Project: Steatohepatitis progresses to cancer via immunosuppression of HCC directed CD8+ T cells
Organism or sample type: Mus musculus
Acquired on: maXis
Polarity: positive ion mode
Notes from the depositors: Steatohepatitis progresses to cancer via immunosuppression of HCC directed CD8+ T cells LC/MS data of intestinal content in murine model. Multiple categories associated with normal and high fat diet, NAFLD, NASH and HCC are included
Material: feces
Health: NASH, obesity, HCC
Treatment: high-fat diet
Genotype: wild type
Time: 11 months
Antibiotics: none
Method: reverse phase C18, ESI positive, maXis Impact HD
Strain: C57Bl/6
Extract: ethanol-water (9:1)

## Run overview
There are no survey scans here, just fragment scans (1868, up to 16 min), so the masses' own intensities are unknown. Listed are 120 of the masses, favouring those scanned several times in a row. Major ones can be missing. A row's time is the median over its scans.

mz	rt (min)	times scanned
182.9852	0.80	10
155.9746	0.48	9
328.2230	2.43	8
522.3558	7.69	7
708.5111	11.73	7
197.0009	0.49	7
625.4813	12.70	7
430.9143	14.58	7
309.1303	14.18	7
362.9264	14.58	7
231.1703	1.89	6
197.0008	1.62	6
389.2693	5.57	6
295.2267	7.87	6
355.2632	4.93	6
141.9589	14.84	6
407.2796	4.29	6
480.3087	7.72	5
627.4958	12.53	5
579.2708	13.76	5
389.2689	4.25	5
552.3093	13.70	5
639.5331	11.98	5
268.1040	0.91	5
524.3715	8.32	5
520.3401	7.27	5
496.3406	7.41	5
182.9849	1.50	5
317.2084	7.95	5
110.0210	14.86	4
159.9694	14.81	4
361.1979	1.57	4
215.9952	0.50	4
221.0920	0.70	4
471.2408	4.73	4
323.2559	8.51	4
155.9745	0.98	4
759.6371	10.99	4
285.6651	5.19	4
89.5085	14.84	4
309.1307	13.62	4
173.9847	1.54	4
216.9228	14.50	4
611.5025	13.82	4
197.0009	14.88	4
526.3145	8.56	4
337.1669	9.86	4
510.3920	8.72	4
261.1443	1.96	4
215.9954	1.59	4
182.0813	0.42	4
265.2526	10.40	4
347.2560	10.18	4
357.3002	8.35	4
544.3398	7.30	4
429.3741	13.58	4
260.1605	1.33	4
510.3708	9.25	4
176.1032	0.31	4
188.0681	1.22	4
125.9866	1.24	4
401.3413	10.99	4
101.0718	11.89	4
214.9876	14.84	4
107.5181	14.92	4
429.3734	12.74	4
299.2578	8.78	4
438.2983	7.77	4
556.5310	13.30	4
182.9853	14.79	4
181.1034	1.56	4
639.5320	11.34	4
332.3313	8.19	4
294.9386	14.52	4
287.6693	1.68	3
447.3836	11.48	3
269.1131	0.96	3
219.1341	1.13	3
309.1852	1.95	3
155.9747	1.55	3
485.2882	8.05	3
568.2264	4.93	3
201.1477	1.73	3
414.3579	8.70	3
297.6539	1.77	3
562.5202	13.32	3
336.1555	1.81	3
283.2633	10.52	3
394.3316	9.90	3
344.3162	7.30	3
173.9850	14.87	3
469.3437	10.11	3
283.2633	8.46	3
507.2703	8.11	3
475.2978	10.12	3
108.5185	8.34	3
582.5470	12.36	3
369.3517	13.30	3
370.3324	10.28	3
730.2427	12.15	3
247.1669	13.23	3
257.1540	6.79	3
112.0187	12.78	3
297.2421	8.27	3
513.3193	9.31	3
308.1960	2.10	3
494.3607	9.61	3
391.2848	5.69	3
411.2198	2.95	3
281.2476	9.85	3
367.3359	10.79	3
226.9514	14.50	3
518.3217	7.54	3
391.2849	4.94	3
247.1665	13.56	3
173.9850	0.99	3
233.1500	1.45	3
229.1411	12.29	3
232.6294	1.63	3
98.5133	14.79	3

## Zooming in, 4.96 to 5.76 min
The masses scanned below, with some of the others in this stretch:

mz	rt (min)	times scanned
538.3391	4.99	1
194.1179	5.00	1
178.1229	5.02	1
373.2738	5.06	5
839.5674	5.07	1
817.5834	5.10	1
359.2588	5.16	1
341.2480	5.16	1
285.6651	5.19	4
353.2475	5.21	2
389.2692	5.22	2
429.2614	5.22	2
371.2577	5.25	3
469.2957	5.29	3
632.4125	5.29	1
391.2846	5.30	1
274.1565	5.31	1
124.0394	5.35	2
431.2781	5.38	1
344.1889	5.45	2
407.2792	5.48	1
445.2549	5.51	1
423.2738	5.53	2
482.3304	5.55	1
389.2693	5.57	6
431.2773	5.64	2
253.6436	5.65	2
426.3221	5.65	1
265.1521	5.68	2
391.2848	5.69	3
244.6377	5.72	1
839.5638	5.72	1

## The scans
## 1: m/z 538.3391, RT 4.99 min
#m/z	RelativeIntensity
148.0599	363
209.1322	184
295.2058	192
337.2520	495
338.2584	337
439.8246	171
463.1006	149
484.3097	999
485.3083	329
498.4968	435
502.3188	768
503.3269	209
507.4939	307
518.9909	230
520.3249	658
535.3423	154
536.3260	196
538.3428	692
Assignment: Precursor loses 2 H2O to 502.3188, 3 H2O to 484.3097.

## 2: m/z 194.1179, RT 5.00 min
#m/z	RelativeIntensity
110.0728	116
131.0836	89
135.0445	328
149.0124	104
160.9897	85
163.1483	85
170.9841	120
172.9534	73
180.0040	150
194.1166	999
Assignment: Precursor loses C3H9N to 135.0445.

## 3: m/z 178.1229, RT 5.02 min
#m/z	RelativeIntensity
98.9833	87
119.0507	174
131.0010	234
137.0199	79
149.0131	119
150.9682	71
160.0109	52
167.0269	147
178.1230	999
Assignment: Ion formula C11H16NO+; adduct and structure open. This scan alone may not settle the call.

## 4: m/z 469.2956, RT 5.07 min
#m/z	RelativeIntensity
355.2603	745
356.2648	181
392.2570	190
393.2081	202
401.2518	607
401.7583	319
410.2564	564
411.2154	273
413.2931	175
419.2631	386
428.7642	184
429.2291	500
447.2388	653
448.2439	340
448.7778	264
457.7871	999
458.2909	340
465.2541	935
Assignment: Unknown.

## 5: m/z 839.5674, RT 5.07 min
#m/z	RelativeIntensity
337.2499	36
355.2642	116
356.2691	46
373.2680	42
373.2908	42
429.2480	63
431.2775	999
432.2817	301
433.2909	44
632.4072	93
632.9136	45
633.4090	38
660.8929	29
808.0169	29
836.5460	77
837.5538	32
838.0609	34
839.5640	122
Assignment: Ion formula C48H80NaO10+; adduct and structure open. Likely class: Steroids and steroid derivatives.
Annotated peaks: 355.2642 C24H35O2+; 373.2908 C28H37+; 431.2775 C24H40NaO5+; 433.2909 C33H37+; 839.5640 C48H80NaO10+ precursor

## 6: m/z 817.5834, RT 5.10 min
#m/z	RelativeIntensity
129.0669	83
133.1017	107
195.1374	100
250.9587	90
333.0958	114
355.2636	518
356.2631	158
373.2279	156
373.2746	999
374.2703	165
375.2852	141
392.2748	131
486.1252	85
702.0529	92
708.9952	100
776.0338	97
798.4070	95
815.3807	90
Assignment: Ion formula C48H81O10+; adduct and structure open.
Annotated peaks: 133.1017 C10H13+; 355.2636 C24H35O2+; 373.2746 C24H37O3+

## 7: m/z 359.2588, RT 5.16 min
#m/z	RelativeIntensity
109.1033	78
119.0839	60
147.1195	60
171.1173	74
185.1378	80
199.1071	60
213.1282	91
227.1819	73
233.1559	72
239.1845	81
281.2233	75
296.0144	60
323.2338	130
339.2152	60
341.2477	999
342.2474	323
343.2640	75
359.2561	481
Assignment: C23H35O3+; most likely C23H34O3 as [M+H]+. No structure assigned.
Annotated peaks: 171.1173 C13H15+; 213.1282 C15H17O+; 341.2477 C23H33O2+ loss of H2O; 359.2561 C23H35O3+ precursor

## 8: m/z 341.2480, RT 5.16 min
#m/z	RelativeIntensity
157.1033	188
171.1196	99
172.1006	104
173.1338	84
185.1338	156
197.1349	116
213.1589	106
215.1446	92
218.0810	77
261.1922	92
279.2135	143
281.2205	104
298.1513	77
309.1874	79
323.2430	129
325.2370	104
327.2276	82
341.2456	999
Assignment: Unassigned.

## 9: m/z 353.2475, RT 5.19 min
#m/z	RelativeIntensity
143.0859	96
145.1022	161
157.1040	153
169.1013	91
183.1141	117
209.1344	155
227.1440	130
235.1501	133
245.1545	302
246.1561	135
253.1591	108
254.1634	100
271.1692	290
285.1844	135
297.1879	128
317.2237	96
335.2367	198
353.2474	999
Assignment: Ion formula C24H33O2+; adduct and structure open. This scan alone may not settle the call.

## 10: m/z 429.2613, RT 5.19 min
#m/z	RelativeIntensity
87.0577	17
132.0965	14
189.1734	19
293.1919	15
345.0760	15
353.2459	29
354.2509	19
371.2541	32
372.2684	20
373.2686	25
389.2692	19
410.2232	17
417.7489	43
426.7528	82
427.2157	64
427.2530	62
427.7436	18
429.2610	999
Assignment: Ion formula probably C24H38NaO5+.

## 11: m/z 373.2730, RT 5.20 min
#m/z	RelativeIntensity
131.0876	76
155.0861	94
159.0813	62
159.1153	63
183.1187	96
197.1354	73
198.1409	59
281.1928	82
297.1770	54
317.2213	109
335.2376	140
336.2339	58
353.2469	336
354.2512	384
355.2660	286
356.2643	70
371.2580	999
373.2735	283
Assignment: Ion formula probably C24H37O3+.

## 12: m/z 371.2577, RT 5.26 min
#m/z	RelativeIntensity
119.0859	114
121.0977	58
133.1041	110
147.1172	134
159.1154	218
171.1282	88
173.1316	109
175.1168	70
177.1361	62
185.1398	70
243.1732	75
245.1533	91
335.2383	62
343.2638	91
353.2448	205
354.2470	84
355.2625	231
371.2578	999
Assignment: Ion formula C24H35O3+; adduct and structure open. Possibly formed in the source.

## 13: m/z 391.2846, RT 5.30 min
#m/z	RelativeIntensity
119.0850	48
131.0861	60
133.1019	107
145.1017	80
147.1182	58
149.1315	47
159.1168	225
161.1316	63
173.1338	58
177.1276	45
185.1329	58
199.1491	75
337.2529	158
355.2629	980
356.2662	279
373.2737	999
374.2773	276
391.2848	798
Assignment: Ion formula C24H39O4+; adduct and structure open.
Annotated peaks: 119.0850 C9H11+; 131.0861 C10H11+; 133.1019 C10H13+; 145.1017 C11H13+; 147.1182 C11H15+; 159.1168 C12H15+; 173.1338 C13H17+; 177.1276 C12H17O+; 185.1329 C14H17+; 199.1491 C15H19+; 337.2529 C24H33O+ loss of 3 H2O; 355.2629 C24H35O2+ loss of 2 H2O; 373.2737 C24H37O3+ loss of H2O; 391.2848 C24H39O4+ precursor

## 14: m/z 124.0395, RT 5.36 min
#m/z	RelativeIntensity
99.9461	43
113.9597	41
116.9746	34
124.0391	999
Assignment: Ion formula probably C6H6NO2+.

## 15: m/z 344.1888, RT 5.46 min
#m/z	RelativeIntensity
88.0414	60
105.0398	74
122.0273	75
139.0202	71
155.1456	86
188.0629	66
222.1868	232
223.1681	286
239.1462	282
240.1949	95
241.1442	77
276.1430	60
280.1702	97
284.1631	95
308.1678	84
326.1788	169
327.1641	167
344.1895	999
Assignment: Ion formula probably C17H30NO4S+. This scan alone may not settle the call.

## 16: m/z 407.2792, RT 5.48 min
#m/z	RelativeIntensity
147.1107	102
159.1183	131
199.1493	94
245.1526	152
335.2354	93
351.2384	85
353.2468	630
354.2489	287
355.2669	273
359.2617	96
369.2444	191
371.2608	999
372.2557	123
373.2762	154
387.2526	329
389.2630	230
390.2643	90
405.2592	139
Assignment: C24H39O5+; most likely C24H38O5 as [M+H]+. No structure assigned.

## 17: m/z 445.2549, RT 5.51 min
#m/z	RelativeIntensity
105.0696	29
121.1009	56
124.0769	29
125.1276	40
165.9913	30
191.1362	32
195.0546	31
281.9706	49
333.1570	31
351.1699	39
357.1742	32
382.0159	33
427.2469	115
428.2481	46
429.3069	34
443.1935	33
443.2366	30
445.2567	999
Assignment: Ion formula probably C24H38NaO6+. This scan alone may not settle the call.

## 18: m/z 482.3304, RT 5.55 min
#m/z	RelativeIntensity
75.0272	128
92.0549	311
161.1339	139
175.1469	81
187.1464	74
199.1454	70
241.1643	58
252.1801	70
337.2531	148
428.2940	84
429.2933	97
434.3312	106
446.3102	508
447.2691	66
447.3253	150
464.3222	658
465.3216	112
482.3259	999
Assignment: Precursor loses H2O to 464.3222, 2 H2O to 446.3102.

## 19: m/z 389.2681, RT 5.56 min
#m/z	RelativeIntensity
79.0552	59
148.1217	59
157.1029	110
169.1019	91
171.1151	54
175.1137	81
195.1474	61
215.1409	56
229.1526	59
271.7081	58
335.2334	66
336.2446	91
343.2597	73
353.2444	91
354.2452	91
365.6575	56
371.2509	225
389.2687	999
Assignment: Ion formula probably C24H37O4+.

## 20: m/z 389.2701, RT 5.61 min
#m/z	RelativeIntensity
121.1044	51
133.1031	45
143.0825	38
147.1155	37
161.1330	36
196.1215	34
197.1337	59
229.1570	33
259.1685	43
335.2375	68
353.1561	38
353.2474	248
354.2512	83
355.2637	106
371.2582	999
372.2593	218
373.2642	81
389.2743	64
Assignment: Ion formula C24H37O4+; adduct and structure open. Likely class: Steroids and steroid derivatives. This scan alone may not settle the call.
Annotated peaks: 197.1337 C15H17+; 335.2375 C24H31O+ loss of 3 H2O; 353.2474 C24H33O2+ loss of 2 H2O; 371.2582 C24H35O3+ loss of H2O; 389.2743 C24H37O4+ precursor
Structure candidates for C24H36O4 [M+H]+, most likely first: 3,6-Diketocholanic acid, CC(CCC(=O)O)C1CCC2C3CC(=O)C4CC(=O)CCC4(C)C3CCC12C (0.13); 3beta-Hydroxy-11-oxo-5beta-chol-8-en-24-oic Acid, CC(CCC(=O)O)C1CCC2C3=C(C(=O)CC21C)C1(C)CCC(O)CC1CC3 (0.03); not listed (0.84)

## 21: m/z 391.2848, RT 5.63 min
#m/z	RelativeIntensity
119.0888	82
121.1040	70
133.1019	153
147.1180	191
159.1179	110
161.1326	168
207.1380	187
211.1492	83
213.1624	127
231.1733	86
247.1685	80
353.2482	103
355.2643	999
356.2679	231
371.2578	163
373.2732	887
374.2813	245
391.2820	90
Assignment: Ion formula C24H39O4+; adduct and structure open.
Annotated peaks: 133.1019 C10H13+; 147.1180 C11H15+; 159.1179 C12H15+; 161.1326 C12H17+; 207.1380 C13H19O2+; 211.1492 C16H19+; 355.2643 C24H35O2+ loss of 2 H2O; 374.2813 C24H38O3+•; 391.2820 C24H39O4+ precursor
Structure candidates, most likely first: 3beta-Hydroxy-11-oxo-5beta-cholan-24-oic Acid, CC(CCC(=O)O)C1CCC2C3CCC4CC(O)CCC4(C)C3C(=O)CC12C as [M+H]+ (0.06); cholic acid, CC(CCC(=O)O)C1CCC2C3C(O)CC4CC(O)CCC4(C)C3CC(O)C12C as [M+H-H2O]+ (0.04); 3a,7k-chenodeoxy-cholic-acid, CC(CCC(=O)O)C1CCC2C3C(=O)CC4CC(O)CCC4(C)C3CCC12C as [M+H]+ (0.04); not listed (0.86)

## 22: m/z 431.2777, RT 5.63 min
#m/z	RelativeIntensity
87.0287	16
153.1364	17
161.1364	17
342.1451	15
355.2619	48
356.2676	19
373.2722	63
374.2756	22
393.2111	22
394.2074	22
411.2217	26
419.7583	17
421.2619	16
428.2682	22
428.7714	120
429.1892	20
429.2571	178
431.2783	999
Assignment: Ion formula C24H40NaO5+; adduct and structure open. This scan alone may not settle the call.

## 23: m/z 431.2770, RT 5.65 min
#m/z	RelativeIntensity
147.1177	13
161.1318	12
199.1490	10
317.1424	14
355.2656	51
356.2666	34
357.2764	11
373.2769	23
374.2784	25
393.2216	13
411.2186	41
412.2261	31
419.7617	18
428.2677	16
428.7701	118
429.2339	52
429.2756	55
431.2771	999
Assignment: Ion formula probably C24H40NaO5+.

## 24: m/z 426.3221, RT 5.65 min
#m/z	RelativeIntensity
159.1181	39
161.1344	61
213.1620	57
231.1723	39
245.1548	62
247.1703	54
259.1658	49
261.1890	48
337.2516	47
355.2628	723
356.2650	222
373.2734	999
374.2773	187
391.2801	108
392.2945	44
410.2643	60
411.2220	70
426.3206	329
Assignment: [M+NH4]+ of C24H40O5; probably cholic acid, CC(CCC(=O)O)C1CCC2C3C(O)CC4CC(O)CCC4(C)C3CC(O)C12C or a near isomer. Likely class: Steroids and steroid derivatives. This scan alone may not settle the call.
Annotated peaks: 355.2628 C24H35O2+; 373.2734 C24H37O3+ loss of 2 H2O + NH3; 426.3206 C24H44NO5+ precursor
Structure candidates for C24H40O5 [M+NH4]+, most likely first: cholic acid, CC(CCC(=O)O)C1CCC2C3C(O)CC4CC(O)CCC4(C)C3CC(O)C12C (0.19); 1,3,12-Trihydroxycholan-24-oic acid, CC(CCC(=O)O)C1CCC2C3CCC4CC(O)CC(O)C4(C)C3CC(O)C12C (0.10); 1beta,3alpha,7alpha-Trihydroxy-5beta-cholan-24-oic Acid, CC(CCC(=O)O)C1CCC2C3C(O)CC4CC(O)CC(O)C4(C)C3CCC12C (0.08); 6a,12a-Dihydroxylithocholic acid, CC(CCC(=O)O)C1CCC2C3CC(O)C4CC(O)CCC4(C)C3CC(O)C12C (0.05); avicholic acid, CC(CCC(=O)O)C1C(O)CC2C3C(O)CC4CC(O)CCC4(C)C3CCC21C (0.04); not listed (0.54)

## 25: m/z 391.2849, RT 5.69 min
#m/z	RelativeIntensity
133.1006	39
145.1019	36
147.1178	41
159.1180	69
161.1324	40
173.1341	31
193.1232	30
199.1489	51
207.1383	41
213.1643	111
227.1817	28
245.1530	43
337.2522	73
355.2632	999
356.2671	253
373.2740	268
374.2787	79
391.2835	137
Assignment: Comes out with scan 24, and together they fit one molecule, C24H40O5, as [M+NH4]+ there and [M+H-H2O]+ here. That would make the ion C24H39O4+.
Annotated peaks: 147.1178 C11H15+; 159.1180 C12H15+; 199.1489 C15H19+; 207.1383 C13H19O2+; 213.1643 C16H21+; 337.2522 C24H33O+ loss of 3 H2O; 355.2632 C24H35O2+ loss of 2 H2O; 373.2740 C24H37O3+ loss of H2O; 391.2835 C24H39O4+ precursor

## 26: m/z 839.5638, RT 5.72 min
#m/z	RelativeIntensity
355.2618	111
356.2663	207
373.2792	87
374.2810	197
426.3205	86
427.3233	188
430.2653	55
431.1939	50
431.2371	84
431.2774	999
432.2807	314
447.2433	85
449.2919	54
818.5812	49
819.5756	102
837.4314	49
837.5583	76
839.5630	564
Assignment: Elutes with scan 24, and the two masses fit one molecule, C24H40O5, as [M+NH4]+ there and [2M+Na]+ here. So this ion is probably C48H80NaO10+.
Annotated peaks: 355.2618 C22H36NaO2+; 427.3233 C28H43O3+; 431.1939 C20H31O10+; 431.2774 C24H40NaO5+; 449.2919 C26H41O6+

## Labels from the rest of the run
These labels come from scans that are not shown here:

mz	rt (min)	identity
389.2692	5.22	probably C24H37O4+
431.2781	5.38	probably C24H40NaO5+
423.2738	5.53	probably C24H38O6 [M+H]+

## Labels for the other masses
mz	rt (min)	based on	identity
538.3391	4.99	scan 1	unknown
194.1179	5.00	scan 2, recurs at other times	unknown (perhaps background, or a peak's tail)
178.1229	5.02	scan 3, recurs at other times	probably C11H16NO+ (perhaps background, or a peak's tail)
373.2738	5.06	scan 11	tentatively C24H37O3+
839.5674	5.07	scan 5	C48H80NaO10+
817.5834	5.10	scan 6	C48H81O10+
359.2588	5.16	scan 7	probably C23H34O3 [M+H]+
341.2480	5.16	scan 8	unknown
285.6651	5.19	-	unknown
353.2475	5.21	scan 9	probably C24H33O2+
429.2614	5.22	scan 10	tentatively C24H38NaO5+
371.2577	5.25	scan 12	probably C24H35O3+
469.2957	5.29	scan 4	unknown
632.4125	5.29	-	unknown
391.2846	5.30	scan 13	C24H39O4+
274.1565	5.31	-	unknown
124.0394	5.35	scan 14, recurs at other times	tentatively C6H6NO2+ (perhaps background, or a peak's tail)
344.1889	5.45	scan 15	tentatively C17H30NO4S+
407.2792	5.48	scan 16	probably C24H38O5 [M+H]+
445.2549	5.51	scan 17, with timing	probably [M+Na]+ of the molecule that gives 423.2738 (C24H38O6)
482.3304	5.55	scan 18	unknown
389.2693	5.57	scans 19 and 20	tentatively C24H37O4+
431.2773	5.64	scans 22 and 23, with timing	probably [M+Na]+ of the molecule that gives 426.3221 (likely cholic acid or an isomer)
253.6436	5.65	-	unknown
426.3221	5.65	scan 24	likely cholic acid or an isomer, C24H40O5 [M+NH4]+
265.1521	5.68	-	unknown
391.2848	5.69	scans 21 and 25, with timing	probably [M+H-H2O]+ of the molecule that gives 426.3221 (likely cholic acid or an isomer)
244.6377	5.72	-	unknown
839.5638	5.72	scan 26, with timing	probably [2M+Na]+ of the molecule that gives 426.3221 (likely cholic acid or an isomer)

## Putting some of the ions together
- At 5.53 min, 2 masses probably come from one molecule, C24H38O6: 423.2738 [M+H]+ and 445.2549 [M+Na]+.
- At 5.65 min, 4 masses probably come from one molecule, likely cholic acid or an isomer (C24H40O5): 426.3221 [M+NH4]+, 431.2773 [M+Na]+, 391.2848 [M+H-H2O]+ and 839.5638 [2M+Na]+.